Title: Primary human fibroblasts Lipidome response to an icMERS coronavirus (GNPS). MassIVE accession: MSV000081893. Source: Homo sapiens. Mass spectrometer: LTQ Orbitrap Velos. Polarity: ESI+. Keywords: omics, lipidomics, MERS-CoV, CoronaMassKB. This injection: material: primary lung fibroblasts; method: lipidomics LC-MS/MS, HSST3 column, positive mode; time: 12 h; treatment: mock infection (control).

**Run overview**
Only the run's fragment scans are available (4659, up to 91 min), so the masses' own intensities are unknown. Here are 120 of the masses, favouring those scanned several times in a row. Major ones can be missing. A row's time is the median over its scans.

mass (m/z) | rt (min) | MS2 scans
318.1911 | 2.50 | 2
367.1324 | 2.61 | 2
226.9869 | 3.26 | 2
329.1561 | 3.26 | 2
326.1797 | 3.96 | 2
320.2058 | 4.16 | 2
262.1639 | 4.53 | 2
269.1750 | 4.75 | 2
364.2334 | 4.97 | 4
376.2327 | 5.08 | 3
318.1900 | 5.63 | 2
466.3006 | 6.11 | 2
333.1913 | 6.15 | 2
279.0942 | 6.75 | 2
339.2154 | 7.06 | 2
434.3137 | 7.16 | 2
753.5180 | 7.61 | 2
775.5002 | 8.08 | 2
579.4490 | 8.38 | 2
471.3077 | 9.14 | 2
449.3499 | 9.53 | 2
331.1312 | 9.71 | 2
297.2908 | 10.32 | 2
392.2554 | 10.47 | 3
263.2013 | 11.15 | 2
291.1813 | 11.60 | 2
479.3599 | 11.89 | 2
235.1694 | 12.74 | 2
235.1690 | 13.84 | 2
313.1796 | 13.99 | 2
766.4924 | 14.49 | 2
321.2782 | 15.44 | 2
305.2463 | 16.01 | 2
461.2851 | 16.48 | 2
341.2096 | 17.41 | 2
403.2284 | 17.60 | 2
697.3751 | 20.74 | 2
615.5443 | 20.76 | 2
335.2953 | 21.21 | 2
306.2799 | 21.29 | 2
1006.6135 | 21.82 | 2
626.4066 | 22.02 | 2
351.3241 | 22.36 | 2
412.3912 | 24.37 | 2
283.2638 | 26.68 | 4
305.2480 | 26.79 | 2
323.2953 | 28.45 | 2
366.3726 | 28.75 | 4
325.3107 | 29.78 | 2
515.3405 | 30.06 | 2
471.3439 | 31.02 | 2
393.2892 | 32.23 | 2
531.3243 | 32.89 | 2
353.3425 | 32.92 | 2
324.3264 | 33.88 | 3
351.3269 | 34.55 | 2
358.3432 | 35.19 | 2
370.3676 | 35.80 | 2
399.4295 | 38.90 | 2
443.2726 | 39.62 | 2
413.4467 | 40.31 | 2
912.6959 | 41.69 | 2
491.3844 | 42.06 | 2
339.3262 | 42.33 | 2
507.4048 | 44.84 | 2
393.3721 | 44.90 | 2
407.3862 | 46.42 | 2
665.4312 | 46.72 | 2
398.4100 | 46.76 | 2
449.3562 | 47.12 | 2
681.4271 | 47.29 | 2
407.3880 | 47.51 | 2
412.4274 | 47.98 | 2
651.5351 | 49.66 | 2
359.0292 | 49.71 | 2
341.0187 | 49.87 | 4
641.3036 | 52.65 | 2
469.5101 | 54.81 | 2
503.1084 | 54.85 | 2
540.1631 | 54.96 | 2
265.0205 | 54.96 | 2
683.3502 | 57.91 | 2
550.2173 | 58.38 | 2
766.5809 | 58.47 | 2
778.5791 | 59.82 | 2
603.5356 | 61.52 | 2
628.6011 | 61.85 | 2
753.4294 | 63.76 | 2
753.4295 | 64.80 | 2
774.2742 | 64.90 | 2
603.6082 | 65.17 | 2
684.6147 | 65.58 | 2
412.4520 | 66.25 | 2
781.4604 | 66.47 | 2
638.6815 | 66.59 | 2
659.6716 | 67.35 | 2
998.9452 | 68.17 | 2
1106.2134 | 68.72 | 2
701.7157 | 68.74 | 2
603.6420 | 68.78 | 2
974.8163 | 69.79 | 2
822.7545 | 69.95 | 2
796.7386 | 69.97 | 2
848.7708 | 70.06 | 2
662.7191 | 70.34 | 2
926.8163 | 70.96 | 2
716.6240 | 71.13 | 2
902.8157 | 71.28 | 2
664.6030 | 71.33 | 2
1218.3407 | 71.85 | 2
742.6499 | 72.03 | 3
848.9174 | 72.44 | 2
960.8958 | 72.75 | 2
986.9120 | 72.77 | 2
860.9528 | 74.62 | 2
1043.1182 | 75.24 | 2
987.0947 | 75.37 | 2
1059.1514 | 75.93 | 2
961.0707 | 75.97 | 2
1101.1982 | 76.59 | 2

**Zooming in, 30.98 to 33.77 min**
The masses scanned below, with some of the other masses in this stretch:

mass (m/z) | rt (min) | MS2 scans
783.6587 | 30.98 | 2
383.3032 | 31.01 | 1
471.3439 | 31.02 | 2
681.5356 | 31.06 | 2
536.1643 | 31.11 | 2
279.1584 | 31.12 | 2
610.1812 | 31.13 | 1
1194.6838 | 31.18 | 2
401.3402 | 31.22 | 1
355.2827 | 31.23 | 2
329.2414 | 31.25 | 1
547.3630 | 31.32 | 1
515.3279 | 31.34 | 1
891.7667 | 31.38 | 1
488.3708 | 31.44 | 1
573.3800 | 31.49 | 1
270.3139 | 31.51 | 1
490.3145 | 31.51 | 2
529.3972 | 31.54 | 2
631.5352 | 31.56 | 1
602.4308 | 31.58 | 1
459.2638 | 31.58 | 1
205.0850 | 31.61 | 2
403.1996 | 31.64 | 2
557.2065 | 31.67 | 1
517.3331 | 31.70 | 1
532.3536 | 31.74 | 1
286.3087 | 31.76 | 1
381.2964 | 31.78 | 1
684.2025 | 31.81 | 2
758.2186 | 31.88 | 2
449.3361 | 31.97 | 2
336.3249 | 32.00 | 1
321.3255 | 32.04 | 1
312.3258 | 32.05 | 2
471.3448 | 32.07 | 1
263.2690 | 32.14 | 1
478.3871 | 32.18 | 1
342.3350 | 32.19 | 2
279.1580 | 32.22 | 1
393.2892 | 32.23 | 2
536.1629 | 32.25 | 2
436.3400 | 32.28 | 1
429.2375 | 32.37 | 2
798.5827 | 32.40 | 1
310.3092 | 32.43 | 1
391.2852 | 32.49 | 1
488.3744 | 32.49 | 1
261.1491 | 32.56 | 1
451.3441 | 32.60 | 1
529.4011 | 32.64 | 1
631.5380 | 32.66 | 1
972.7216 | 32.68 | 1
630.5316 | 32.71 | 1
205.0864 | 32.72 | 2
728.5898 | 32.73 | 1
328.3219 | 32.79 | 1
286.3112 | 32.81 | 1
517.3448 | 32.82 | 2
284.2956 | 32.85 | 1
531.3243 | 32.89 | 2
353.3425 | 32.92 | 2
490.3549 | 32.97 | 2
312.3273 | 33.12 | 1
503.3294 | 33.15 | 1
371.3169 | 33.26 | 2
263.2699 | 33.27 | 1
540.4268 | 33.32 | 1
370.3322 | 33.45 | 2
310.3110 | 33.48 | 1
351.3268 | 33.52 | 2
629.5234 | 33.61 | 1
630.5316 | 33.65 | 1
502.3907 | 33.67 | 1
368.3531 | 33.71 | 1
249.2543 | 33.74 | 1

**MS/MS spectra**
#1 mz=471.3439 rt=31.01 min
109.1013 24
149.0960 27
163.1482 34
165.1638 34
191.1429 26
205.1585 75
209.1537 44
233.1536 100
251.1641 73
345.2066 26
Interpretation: Best ion formula, uncertain: C30H47O4+. This scan alone may not settle the call.
Fragment ions: 109.1013 = C8H13+; 149.0960 = C10H13O+; 163.1482 = C12H19+; 165.1638 = C12H21+; 191.1429 = C13H19O+; 205.1585 = C14H21O+; 209.1537 = C13H21O2+; 233.1536 = C15H21O2+; 251.1641 = C15H23O3+; 345.2066 = C21H29O4+ (C9H18 lost)

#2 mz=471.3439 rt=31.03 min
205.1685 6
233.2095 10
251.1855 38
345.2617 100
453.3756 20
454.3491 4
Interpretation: Best ion formula, uncertain: C30H47O4+. This scan alone may not settle the call. Much of the strong signal is not assigned to this ion.

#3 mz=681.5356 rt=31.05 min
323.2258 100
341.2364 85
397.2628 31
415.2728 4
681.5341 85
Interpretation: Formula candidates: C37H79O6P2+ 0.60. If right, neutral C37H78O6P2, [M+H]+. If C37H79O6P2+: peaks explained: 415.2728 C19H45O5P2+, 397.2628 C19H43O4P2+, 341.2364 C16H39O3P2+.

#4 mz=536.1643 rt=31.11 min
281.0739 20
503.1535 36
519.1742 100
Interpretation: Likely siloxane background ion. This scan alone may not settle the call.

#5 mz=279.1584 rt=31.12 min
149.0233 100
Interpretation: C16H22O4, [M+H]+: Dibutyl phthalate or an isomer (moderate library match). CCCCOC(=O)c1ccccc1C(=O)OCCCC. Compound class: Benzenoids > Benzene and substituted derivatives.
Fragment ions: 149.0233 = C8H5O3+ (C8H18O lost)

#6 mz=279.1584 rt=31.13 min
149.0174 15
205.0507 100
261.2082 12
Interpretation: Best ion formula, uncertain: C16H23O4+. This scan alone may not settle the call. Much of the strong signal is not assigned to this ion.

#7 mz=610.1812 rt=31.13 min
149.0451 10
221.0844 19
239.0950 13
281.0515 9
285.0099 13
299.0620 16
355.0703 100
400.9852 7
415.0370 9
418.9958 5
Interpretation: Likely siloxane background ion. This scan alone may not settle the call.

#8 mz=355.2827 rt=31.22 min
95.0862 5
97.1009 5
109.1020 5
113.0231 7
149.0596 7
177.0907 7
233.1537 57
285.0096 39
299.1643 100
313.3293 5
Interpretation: Low-mass fragments fit 113.0231 C5H5O3+, 95.0862 C7H11+.

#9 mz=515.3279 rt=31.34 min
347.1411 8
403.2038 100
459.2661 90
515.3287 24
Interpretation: C31H48O4P+; most likely C31H47O4P as [M+H]+. No structure assigned.
Fragment ions: 347.1411 = C19H24O4P+ (C12H24 lost); 403.2038 = C23H32O4P+ (C8H16 lost); 459.2661 = C27H40O4P+ (C4H8 lost); 515.3287 = C31H48O4P+ precursor

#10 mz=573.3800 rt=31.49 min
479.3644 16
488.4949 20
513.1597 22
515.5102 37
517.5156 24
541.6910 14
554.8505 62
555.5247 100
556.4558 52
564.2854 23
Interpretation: Best ion formula, uncertain: C34H53O7+. Much of the strong signal is not assigned to this ion.

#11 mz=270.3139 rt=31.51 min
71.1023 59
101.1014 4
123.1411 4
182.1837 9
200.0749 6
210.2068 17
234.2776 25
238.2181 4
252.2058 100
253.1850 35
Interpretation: Best ion formula, uncertain: C18H40N+. This scan alone may not settle the call. Much of the strong signal is not assigned to this ion.

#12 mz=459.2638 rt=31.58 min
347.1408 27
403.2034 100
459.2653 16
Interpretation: Best ion formula, uncertain: C27H40O4P+.
Fragment ions: 347.1408 = C19H24O4P+ (C8H16 lost); 403.2034 = C23H32O4P+ (C4H8 lost); 459.2653 = C27H40O4P+ precursor

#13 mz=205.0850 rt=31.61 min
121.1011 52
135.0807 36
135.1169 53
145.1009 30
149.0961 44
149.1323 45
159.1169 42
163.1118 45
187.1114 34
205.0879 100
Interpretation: Best ion formula, uncertain: C12H13O3+. This scan alone may not settle the call.

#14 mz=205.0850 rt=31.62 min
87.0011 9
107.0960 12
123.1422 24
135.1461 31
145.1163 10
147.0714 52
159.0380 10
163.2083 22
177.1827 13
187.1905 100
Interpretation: Best ion formula, uncertain: C12H13O3+. This scan alone may not settle the call. Much of the strong signal is not assigned to this ion.

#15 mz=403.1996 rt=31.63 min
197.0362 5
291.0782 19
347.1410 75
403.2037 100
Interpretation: Best ion formula, uncertain: C23H32O4P+.
Structure candidates for C23H31O4P [M+H]+, most likely first: Cc1cc2c(c(C(C)(C)C)c1)OP(=O)(O)Oc1c(cc(C)cc1C(C)(C)C)C2 16%; something else 84%
Fragment ions: 197.0362 = C9H10O3P+; 291.0782 = C15H16O4P+ (C8H16 lost); 347.1410 = C19H24O4P+ (C4H8 lost); 403.2037 = C23H32O4P+ precursor

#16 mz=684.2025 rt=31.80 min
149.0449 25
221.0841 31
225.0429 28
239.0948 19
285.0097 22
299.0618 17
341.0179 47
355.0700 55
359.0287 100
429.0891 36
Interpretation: Likely siloxane background ion.

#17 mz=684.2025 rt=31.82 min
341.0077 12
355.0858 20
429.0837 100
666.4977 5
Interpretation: Likely siloxane background ion.

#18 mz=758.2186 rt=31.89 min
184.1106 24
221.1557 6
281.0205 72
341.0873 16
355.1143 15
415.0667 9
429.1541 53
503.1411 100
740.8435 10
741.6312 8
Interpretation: Likely siloxane background ion. This scan alone may not settle the call.

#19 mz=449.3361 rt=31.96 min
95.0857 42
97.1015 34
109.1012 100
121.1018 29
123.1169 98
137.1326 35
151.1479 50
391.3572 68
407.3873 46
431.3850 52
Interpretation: Low-mass fragments fit 151.1479 C11H19+, 137.1326 C10H17+, 123.1169 C9H15+, 121.1018 C9H13+, 109.1012 C8H13+, 97.1015 C7H13+, 95.0857 C7H11+.

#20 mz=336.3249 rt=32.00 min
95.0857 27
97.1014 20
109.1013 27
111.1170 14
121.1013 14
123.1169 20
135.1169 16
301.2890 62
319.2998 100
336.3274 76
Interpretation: Best ion formula, uncertain: C22H42NO+.
Fragment ions: 95.0857 = C7H11+; 97.1014 = C7H13+; 109.1013 = C8H13+; 111.1170 = C8H15+; 121.1013 = C9H13+; 123.1169 = C9H15+; 135.1169 = C10H15+; 301.2890 = C22H37+ (H2O + NH3 lost); 319.2998 = C22H39O+ (NH3 lost); 336.3274 = C22H42NO+ precursor

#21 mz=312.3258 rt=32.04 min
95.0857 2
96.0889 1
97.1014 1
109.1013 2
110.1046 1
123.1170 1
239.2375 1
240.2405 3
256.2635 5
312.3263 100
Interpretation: Best ion formula, uncertain: C20H42NO+.
Fragment ions: 95.0857 = C7H11+; 97.1014 = C7H13+; 109.1013 = C8H13+; 123.1170 = C9H15+; 239.2375 = C16H31O+ (C4H11N lost); 256.2635 = C16H34NO+ (C4H8 lost); 312.3263 = C20H42NO+ precursor

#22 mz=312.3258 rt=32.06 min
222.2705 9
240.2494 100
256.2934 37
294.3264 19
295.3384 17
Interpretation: Best ion formula, uncertain: C20H42NO+. This scan alone may not settle the call. Much of the strong signal is not assigned to this ion.

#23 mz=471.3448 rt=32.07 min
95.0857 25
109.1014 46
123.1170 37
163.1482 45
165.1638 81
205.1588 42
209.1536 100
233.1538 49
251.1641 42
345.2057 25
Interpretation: C30H47O4+; most likely C30H46O4 as [M+H]+. No structure assigned.
Fragment ions: 95.0857 = C7H11+; 109.1014 = C8H13+; 123.1170 = C9H15+; 163.1482 = C12H19+; 165.1638 = C12H21+; 205.1588 = C14H21O+; 209.1536 = C13H21O2+; 233.1538 = C15H21O2+; 251.1641 = C15H23O3+; 345.2057 = C21H29O4+ (C9H18 lost)

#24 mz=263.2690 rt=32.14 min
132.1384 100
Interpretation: Best ion formula, uncertain: C14H35N2O2+.
Fragment ions: 132.1384 = C7H18NO+ (C7H17NO lost)

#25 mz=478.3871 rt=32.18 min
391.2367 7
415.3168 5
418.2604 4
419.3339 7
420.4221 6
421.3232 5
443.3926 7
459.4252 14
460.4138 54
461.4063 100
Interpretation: Best ion formula, uncertain: C29H52NO4+. This scan alone may not settle the call. Much of the strong signal is not assigned to this ion.

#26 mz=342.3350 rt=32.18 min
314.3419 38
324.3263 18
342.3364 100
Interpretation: C21H44NO2+; most likely C21H43NO2 as [M+H]+. No structure assigned.
Fragment ions: 314.3419 = C20H44NO+ (CO lost); 324.3263 = C21H42NO+ (H2O lost); 342.3364 = C21H44NO2+ precursor

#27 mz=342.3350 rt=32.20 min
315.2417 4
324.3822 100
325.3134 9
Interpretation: The ion is C21H44NO2+. This scan alone may not settle the call. Much of the strong signal is not assigned to this ion.

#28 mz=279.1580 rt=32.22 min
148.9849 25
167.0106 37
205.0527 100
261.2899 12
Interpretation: The ion is C16H23O4+. This scan alone may not settle the call. Much of the strong signal is not assigned to this ion.

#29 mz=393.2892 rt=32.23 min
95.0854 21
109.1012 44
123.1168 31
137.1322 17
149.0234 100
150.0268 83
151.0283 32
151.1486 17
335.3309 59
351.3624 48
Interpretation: Low-mass fragments fit 151.1486 C11H19+, 137.1322 C10H17+, 123.1168 C9H15+, 109.1012 C8H13+, 95.0854 C7H11+.

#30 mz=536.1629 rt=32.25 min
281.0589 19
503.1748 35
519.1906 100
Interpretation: Likely siloxane background ion. This scan alone may not settle the call.

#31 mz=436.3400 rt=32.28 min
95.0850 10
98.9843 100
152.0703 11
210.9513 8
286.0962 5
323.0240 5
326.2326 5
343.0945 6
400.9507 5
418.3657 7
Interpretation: Best ion formula, uncertain: C26H46NO4+. This scan alone may not settle the call. Much of the strong signal is not assigned to this ion.

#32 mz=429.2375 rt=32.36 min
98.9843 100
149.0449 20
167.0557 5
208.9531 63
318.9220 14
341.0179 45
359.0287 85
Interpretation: Likely siloxane background ion. This scan alone may not settle the call.

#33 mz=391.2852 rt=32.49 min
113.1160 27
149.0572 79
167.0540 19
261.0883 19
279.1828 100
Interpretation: Best ion formula, uncertain: C24H39O4+. This scan alone may not settle the call. Much of the strong signal is not assigned to this ion.

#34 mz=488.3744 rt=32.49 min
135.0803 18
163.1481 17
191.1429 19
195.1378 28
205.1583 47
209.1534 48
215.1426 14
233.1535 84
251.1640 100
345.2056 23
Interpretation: C30H50NO4+; most likely C30H46O4 as [M+NH4]+. No structure assigned.
Fragment ions: 135.0803 = C9H11O+; 163.1481 = C12H19+; 191.1429 = C13H19O+; 195.1378 = C12H19O2+; 205.1583 = C14H21O+; 209.1534 = C13H21O2+; 215.1426 = C15H19O+; 233.1535 = C15H21O2+; 251.1640 = C15H23O3+; 345.2056 = C21H29O4+ (C9H21N lost)

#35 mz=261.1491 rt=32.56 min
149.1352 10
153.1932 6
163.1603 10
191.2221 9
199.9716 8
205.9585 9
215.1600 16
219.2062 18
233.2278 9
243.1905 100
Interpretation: Best ion formula, uncertain: C16H21O3+. This scan alone may not settle the call. Much of the strong signal is not assigned to this ion.

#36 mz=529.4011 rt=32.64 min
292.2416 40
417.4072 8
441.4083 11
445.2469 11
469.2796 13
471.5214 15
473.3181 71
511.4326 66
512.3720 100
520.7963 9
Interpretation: Best ion formula, uncertain: C32H53N2O4+.

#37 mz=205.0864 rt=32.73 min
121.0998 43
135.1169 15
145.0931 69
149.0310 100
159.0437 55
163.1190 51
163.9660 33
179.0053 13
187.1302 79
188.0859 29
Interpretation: The ion is C12H13O3+. This scan alone may not settle the call. Much of the strong signal is not assigned to this ion.

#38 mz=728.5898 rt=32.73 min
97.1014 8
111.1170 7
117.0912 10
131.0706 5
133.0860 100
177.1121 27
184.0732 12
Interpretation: C38H82NO11+; most likely C38H78O11 as [M+NH4]+. No structure assigned. Class: Organooxygen compounds.
Structure candidates for C38H78O11 [M+NH4]+, most likely first: CCCCCCCCCCCCCCCCCCOCCOCCOCCOCCOCCOCCOCCOCCOCCOCCO 61%; something else 39%
Fragment ions: 97.1014 = C7H13+; 111.1170 = C8H15+; 117.0912 = C6H13O2+; 131.0706 = C6H11O3+

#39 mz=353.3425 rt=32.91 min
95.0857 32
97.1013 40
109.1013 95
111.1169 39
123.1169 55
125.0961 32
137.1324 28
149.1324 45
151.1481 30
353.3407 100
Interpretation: C23H45O2+; most likely C23H44O2 as [M+H]+. No structure assigned.
Fragment ions: 95.0857 = C7H11+; 97.1013 = C7H13+; 109.1013 = C8H13+; 111.1169 = C8H15+; 123.1169 = C9H15+; 125.0961 = C8H13O+; 137.1324 = C10H17+; 149.1324 = C11H17+; 151.1481 = C11H19+; 353.3407 = C23H45O2+ precursor

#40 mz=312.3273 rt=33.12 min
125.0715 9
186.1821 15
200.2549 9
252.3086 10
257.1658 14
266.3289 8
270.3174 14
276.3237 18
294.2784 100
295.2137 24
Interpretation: Neutral losses: C2H2O to 270.3174.

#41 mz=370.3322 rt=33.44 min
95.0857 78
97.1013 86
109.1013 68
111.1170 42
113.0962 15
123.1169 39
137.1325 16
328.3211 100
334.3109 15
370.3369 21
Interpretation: C22H44NO3+; most likely C22H43NO3 as [M+H]+. No structure assigned.
Fragment ions: 95.0857 = C7H11+; 97.1013 = C7H13+; 109.1013 = C8H13+; 111.1170 = C8H15+; 113.0962 = C7H13O+; 123.1169 = C9H15+; 137.1325 = C10H17+; 328.3211 = C20H42NO2+ (C2H2O lost); 334.3109 = C22H40NO+ (2 H2O lost)

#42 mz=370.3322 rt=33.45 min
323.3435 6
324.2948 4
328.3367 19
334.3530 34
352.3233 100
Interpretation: The ion is C22H44NO3+.
Fragment ions: 352.3233 = C22H42NO2+ (H2O lost)

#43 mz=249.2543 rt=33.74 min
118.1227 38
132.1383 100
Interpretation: Low-mass fragments fit 132.1383 C7H18NO+, 118.1227 C6H16NO+.

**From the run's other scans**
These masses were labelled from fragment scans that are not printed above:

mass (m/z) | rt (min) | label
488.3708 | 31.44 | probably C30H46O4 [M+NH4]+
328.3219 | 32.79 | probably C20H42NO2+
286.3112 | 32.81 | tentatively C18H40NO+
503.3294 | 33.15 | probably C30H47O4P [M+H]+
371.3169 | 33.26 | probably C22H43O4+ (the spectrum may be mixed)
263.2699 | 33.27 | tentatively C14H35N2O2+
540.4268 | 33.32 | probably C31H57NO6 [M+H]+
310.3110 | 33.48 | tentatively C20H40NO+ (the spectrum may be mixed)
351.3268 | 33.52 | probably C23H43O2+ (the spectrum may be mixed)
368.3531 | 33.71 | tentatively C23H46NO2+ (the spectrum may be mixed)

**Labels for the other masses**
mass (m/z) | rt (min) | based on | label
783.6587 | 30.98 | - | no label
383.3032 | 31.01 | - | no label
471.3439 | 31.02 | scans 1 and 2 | tentatively C30H47O4+
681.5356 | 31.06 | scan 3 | no label
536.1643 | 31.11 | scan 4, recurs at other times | probably a siloxane background ion (perhaps background, or a peak's tail)
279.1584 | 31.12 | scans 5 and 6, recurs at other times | tentatively Dibutyl phthalate or an isomer, C16H22O4 [M+H]+, usually a lab contaminant (perhaps background, or a peak's tail)
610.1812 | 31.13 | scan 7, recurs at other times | probably a siloxane background ion (perhaps background, or a peak's tail)
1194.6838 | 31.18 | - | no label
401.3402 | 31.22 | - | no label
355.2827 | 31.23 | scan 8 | no label
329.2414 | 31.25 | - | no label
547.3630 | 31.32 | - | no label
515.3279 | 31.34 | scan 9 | probably C31H47O4P [M+H]+
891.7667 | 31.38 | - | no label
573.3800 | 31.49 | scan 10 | tentatively C34H53O7+ (the spectrum may be mixed)
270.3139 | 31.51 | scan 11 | tentatively C18H40N+ (the spectrum may be mixed)
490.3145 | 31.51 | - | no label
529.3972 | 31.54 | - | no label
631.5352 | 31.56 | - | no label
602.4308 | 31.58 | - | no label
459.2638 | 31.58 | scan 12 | tentatively C27H40O4P+
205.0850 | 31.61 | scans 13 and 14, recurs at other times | tentatively C12H13O3+ (perhaps background, or a peak's tail)
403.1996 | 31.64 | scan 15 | tentatively C23H32O4P+
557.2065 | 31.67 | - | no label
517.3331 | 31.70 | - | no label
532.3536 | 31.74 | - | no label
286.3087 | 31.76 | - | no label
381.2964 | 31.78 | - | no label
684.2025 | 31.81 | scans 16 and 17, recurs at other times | probably a siloxane background ion (perhaps background, or a peak's tail)
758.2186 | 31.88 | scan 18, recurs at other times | probably a siloxane background ion (perhaps background, or a peak's tail)
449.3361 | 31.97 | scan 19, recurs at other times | no label (perhaps background, or a peak's tail)
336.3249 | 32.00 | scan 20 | tentatively C22H42NO+
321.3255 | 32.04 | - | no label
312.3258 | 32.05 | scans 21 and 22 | tentatively C20H42NO+
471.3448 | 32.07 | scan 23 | probably C30H46O4 [M+H]+
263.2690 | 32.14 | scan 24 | tentatively C14H35N2O2+
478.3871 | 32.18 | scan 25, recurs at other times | tentatively C29H52NO4+ (the spectrum may be mixed) (perhaps background, or a peak's tail)
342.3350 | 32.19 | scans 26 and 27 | probably C21H43NO2 [M+H]+
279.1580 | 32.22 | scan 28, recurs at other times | probably C16H23O4+ (the spectrum may be mixed) (perhaps background, or a peak's tail)
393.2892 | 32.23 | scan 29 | no label
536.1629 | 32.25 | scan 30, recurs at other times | probably a siloxane background ion (perhaps background, or a peak's tail)
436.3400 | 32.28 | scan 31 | tentatively C26H46NO4+ (the spectrum may be mixed)
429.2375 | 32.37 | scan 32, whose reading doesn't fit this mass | no label
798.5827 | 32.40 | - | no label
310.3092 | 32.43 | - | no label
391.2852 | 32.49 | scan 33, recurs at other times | tentatively C24H39O4+ (the spectrum may be mixed) (perhaps background, or a peak's tail)
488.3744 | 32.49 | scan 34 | probably C30H46O4 [M+NH4]+
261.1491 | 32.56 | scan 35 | tentatively C16H21O3+ (the spectrum may be mixed)
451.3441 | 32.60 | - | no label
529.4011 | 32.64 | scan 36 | tentatively C32H53N2O4+
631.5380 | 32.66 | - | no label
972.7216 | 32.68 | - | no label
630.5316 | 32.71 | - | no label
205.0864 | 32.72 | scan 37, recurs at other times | probably C12H13O3+ (the spectrum may be mixed) (perhaps background, or a peak's tail)
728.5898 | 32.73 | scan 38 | probably C38H78O11 [M+NH4]+
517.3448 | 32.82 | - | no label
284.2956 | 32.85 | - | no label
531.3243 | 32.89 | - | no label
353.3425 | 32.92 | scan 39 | probably C23H44O2 [M+H]+
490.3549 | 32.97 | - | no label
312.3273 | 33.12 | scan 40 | no label
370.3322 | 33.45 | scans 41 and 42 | probably C22H43NO3 [M+H]+
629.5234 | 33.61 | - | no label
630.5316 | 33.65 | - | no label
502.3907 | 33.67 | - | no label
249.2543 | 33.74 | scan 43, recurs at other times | no label (perhaps background, or a peak's tail)